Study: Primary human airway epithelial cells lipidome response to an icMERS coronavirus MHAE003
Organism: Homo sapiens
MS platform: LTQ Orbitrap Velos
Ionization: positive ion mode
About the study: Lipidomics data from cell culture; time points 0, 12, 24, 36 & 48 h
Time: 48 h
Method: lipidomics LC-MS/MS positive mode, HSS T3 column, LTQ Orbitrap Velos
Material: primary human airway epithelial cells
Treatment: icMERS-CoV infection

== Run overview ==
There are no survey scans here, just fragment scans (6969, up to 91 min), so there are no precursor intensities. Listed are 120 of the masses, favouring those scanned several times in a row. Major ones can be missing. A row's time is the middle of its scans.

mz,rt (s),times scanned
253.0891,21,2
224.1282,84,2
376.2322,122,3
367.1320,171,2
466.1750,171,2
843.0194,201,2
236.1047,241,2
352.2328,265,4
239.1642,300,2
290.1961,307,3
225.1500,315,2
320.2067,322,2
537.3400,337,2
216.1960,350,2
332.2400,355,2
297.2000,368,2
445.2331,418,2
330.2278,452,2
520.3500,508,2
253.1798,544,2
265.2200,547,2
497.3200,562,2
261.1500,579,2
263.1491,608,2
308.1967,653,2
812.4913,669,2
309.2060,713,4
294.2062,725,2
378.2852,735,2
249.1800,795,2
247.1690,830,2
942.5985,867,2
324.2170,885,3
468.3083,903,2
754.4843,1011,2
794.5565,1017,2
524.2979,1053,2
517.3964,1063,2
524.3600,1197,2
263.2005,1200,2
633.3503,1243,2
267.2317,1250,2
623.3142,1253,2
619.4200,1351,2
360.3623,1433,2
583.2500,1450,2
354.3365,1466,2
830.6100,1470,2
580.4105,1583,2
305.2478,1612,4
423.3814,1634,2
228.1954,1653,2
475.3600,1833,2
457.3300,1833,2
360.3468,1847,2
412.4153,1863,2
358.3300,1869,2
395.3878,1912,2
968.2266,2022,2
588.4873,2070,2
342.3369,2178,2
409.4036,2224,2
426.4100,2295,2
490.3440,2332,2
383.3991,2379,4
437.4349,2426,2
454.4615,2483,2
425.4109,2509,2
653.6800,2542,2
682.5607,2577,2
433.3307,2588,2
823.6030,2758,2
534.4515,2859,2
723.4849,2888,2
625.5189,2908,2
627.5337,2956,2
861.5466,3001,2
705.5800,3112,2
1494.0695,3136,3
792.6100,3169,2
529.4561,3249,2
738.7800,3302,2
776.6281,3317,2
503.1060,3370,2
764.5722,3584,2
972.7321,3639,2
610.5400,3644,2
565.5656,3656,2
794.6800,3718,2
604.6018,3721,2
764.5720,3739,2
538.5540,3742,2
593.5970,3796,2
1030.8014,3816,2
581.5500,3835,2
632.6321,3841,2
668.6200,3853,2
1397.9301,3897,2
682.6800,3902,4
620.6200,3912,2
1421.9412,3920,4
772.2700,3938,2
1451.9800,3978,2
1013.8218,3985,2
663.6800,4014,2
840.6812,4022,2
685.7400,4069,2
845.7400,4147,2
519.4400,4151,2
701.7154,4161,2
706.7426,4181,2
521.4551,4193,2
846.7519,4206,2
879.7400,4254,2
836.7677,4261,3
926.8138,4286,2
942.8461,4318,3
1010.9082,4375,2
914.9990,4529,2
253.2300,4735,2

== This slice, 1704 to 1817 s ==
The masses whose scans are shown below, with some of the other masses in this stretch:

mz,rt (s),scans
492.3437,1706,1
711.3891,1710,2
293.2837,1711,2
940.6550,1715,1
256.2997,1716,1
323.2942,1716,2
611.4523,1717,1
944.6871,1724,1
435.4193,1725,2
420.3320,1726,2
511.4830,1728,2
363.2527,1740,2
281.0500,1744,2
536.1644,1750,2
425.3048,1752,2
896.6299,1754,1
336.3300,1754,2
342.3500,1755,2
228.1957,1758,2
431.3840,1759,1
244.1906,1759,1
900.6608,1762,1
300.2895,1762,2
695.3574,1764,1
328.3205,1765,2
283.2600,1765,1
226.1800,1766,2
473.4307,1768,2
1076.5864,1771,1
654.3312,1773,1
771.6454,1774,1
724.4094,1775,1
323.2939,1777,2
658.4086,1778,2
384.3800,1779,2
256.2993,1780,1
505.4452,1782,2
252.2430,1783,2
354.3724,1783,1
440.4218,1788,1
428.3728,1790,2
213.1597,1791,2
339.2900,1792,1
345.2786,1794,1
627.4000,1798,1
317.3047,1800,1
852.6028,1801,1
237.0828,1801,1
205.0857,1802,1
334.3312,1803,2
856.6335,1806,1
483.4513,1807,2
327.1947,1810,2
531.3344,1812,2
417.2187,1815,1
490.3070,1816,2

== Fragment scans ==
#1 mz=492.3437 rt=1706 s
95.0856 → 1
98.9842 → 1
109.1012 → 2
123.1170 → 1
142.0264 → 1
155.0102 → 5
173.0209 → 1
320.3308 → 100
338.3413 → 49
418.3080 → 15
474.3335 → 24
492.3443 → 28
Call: [M+H]+ of LPE O-20:2, C25H50NO6P. Confidence 0.92.
Assigned peaks: m/z 155.0102 C3H8O5P+ | m/z 320.3308 C22H42N+ (loss of C3H9O6P) | m/z 338.3413 C22H44NO+ (loss of C3H7O5P) | m/z 418.3080 C22H45NO4P+ (loss of C3H6O2) | m/z 474.3335 C25H49NO5P+ (loss of H2O) | m/z 492.3443 C25H51NO6P+ precursor

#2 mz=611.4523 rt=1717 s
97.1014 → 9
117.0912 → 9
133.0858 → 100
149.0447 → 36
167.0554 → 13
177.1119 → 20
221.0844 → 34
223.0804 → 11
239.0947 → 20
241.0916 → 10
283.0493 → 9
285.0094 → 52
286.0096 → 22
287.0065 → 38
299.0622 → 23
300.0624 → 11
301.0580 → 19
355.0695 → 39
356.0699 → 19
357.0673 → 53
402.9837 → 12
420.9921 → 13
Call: Small ions: 117.0912 C6H13O2+, 97.1014 C7H13+. No confident formula. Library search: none.

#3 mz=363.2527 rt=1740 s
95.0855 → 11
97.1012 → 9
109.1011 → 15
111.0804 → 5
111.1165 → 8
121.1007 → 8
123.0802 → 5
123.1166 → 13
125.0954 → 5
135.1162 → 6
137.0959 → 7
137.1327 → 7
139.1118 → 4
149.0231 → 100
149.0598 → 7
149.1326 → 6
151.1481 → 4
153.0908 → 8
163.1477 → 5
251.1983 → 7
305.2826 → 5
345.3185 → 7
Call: Likely formula C22H34O4 ([M+H]+, ion C22H35O4+). Confidence 0.94. Class: Benzene and substituted derivatives.
Assigned peaks: m/z 95.0855 C7H11+ | m/z 97.1012 C7H13+ | m/z 109.1011 C8H13+ | m/z 111.0804 C7H11O+ | m/z 111.1165 C8H15+ | m/z 121.1007 C9H13+ | m/z 123.0802 C8H11O+ | m/z 123.1166 C9H15+ | m/z 125.0954 C8H13O+ | m/z 135.1162 C10H15+ | m/z 137.0959 C9H13O+ | m/z 137.1327 C10H17+ | m/z 139.1118 C9H15O+ | m/z 149.0231 C8H5O3+ | m/z 149.0598 C9H9O2+ | m/z 149.1326 C11H17+ | m/z 151.1481 C11H19+ | m/z 153.0908 C9H13O2+ | m/z 163.1477 C12H19+

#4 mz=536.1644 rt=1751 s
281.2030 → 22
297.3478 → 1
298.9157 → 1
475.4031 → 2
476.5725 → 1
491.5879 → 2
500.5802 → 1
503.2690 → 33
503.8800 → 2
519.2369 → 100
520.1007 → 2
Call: Reads as siloxane background ion. This scan alone may not settle the call. Confidence 0.93.

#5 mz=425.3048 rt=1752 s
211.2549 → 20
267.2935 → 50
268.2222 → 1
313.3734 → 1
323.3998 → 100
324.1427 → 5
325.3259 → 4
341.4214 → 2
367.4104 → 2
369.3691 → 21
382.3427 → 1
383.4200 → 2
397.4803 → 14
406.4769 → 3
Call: Tentative composition C28H41O3+. This scan alone may not settle the call. Much of the strong signal is not assigned to this ion.

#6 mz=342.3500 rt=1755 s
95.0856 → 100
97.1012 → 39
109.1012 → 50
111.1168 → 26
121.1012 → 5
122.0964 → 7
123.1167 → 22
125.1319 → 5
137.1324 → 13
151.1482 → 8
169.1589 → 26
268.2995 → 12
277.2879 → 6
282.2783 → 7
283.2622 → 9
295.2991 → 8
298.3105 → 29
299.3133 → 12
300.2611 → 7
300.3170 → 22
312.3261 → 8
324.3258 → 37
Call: Small ions: 169.1589 C11H21O+, 137.1324 C10H17+, 125.1319 C9H17+, 123.1167 C9H15+, 122.0964 C8H12N+, 111.1168 C8H15+, 109.1012 C8H13+, 97.1012 C7H13+, 95.0856 C7H11+. No confident formula. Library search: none.

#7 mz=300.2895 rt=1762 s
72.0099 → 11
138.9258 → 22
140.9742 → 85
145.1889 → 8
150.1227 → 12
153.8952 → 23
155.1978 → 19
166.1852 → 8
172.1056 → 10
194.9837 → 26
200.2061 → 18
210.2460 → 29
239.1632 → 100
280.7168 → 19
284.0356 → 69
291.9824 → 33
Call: The ion is C18H38NO2+. Much of the strong signal is not assigned to this ion.

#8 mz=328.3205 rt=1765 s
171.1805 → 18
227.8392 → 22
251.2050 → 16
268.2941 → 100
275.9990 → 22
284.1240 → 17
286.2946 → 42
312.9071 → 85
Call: Tentative composition C20H42NO2+. Much of the strong signal is not assigned to this ion.

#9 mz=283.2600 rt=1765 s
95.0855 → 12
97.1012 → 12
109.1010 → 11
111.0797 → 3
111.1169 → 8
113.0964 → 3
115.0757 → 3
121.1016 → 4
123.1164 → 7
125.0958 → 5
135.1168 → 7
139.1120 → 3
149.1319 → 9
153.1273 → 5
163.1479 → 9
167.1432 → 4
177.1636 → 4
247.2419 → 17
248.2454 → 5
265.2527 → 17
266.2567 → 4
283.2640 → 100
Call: No confident formula. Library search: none.

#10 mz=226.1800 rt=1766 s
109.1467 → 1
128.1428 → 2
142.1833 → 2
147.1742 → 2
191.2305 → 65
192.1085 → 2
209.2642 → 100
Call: Tentative composition C13H24NO2+. Much of the strong signal is not assigned to this ion.

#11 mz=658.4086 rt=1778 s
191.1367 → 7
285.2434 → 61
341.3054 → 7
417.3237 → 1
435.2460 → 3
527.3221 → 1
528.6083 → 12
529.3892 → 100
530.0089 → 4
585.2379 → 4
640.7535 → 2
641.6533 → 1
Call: Tentative composition C41H56NO6+. This scan alone may not settle the call.

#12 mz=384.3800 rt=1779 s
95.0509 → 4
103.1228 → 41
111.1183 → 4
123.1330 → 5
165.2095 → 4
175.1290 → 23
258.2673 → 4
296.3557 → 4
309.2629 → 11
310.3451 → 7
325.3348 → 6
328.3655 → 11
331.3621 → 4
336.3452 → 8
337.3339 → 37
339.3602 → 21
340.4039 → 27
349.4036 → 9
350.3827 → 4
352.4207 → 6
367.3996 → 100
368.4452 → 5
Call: Mass differences fit CH3NO to 339.3602. Small ions: 103.1228 C5H15N2+. No confident formula. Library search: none.

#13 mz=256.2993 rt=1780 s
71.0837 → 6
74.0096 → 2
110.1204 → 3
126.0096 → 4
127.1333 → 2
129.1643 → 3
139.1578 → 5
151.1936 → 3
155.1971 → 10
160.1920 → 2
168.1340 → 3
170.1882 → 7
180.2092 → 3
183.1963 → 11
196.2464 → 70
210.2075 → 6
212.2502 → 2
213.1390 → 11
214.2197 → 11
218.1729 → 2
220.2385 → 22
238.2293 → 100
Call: Tentative composition C17H38N+. Much of the strong signal is not assigned to this ion.

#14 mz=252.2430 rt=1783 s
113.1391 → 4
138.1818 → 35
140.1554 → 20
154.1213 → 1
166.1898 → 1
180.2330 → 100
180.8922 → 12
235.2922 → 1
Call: The ion is C15H30N3+. This scan alone may not settle the call. Much of the strong signal is not assigned to this ion.

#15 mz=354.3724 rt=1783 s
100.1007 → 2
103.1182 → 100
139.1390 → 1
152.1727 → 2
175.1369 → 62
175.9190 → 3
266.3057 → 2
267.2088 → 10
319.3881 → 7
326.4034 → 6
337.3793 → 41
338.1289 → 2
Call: Tentative composition C23H48NO+. This scan alone may not settle the call. Much of the strong signal is not assigned to this ion.

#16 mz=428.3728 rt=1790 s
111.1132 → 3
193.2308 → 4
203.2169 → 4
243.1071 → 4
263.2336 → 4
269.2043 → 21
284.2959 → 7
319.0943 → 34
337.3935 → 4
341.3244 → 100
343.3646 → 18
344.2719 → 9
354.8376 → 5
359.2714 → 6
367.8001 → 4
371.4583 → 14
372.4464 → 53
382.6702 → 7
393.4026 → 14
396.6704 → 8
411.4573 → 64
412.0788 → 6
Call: Tentative composition C25H50NO4+. Much of the strong signal is not assigned to this ion.

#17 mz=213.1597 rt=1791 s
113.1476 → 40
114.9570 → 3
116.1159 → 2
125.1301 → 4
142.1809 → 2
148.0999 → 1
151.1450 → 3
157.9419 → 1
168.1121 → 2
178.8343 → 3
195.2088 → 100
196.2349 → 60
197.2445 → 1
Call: The ion is C11H21N2O2+. This scan alone may not settle the call. Much of the strong signal is not assigned to this ion.

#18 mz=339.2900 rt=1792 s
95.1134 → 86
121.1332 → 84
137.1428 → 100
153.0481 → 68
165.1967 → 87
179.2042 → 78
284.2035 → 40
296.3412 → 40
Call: Tentative composition C21H39O3+. This scan alone may not settle the call. Much of the strong signal is not assigned to this ion.

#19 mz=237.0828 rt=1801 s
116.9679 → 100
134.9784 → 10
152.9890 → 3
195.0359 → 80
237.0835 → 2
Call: Reads as inorganic or metal-containing ion. Confidence 0.93.

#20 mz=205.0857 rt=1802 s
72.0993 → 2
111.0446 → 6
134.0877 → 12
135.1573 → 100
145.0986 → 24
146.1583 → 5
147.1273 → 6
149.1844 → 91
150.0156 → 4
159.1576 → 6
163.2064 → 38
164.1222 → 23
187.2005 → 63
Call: The ion is C12H13O3+. This scan alone may not settle the call. Much of the strong signal is not assigned to this ion.

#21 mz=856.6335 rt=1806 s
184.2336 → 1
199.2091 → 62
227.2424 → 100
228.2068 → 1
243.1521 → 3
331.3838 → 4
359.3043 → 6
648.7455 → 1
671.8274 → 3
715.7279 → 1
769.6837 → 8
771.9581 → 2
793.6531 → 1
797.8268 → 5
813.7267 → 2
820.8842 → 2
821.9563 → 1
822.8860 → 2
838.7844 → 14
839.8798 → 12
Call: Tentative composition C44H90NO14+. This scan alone may not settle the call. Much of the strong signal is not assigned to this ion.

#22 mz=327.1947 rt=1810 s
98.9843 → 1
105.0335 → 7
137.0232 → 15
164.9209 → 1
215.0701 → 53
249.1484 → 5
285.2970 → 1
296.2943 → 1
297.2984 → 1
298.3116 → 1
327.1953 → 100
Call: [M+H]+ of C21H26O3: Octabenzone, CCCCCCCCOc1ccc(C(=O)c2ccccc2)c(O)c1. Confidence 0.94. Class: Benzene and substituted derivatives.
Structure candidates for C21H26O3 [M+H]+, most likely first: Octabenzone, CCCCCCCCOc1ccc(C(=O)c2ccccc2)c(O)c1, p=0.94 | something else, p=0.06
Assigned peaks: m/z 105.0335 C7H5O+ benzoyl | m/z 137.0232 C7H5O3+ (loss of C14H22) | m/z 215.0701 C13H11O3+ (loss of C8H16) | m/z 249.1484 C15H21O3+ (loss of C6H6) | m/z 327.1953 C21H27O3+ precursor

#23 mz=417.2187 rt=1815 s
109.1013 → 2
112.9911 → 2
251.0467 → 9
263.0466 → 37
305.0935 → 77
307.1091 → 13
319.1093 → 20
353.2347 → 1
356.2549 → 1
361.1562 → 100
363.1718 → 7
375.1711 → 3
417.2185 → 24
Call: Mass differences fit C4H8 to 361.1562. Candidate ion formulas, none certain: C24H34O4P+, score 0.39. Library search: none.

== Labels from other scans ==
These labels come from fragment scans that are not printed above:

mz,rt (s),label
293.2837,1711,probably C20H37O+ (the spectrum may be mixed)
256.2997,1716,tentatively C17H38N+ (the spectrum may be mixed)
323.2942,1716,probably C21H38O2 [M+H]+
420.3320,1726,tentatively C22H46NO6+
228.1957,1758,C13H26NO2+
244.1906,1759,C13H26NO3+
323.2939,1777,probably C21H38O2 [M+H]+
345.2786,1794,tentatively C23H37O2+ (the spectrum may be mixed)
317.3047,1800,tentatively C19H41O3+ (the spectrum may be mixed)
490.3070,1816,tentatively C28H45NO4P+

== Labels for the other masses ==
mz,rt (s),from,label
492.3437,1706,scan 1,"LPE O-20:2, C25H50NO6P [M+H]+"
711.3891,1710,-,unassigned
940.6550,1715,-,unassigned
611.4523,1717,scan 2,unassigned
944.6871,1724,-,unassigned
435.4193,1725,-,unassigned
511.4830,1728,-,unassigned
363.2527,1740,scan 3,probably C22H34O4 [M+H]+
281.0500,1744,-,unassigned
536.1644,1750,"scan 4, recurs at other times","probably a siloxane background ion (perhaps background, or a peak's tail)"
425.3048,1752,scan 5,tentatively C28H41O3+ (the spectrum may be mixed)
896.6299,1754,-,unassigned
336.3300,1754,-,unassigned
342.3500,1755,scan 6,unassigned
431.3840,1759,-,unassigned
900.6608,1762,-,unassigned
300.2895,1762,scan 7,probably C18H38NO2+ (the spectrum may be mixed)
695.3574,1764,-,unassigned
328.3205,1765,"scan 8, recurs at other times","tentatively C20H42NO2+ (the spectrum may be mixed) (perhaps background, or a peak's tail)"
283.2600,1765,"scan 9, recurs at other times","unassigned (perhaps background, or a peak's tail)"
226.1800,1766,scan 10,tentatively C13H24NO2+ (the spectrum may be mixed)
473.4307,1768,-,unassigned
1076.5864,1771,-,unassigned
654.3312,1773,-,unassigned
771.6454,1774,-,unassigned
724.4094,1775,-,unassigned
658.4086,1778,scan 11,tentatively C41H56NO6+
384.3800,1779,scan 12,unassigned
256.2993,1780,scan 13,tentatively C17H38N+ (the spectrum may be mixed)
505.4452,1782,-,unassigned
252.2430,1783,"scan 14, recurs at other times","probably C15H30N3+ (the spectrum may be mixed) (perhaps background, or a peak's tail)"
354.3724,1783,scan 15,tentatively C23H48NO+ (the spectrum may be mixed)
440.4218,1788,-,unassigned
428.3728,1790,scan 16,tentatively C25H50NO4+ (the spectrum may be mixed)
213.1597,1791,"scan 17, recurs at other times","probably C11H21N2O2+ (the spectrum may be mixed) (perhaps background, or a peak's tail)"
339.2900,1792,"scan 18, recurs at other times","tentatively C21H39O3+ (the spectrum may be mixed) (perhaps background, or a peak's tail)"
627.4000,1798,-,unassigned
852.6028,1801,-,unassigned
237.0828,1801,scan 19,probably an inorganic or metal-containing ion
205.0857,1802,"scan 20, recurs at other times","probably C12H13O3+ (the spectrum may be mixed) (perhaps background, or a peak's tail)"
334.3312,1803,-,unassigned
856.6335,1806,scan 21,tentatively C44H90NO14+ (the spectrum may be mixed)
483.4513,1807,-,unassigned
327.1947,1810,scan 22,"Octabenzone, C21H26O3 [M+H]+, usually a lab contaminant"
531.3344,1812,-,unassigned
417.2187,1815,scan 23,unassigned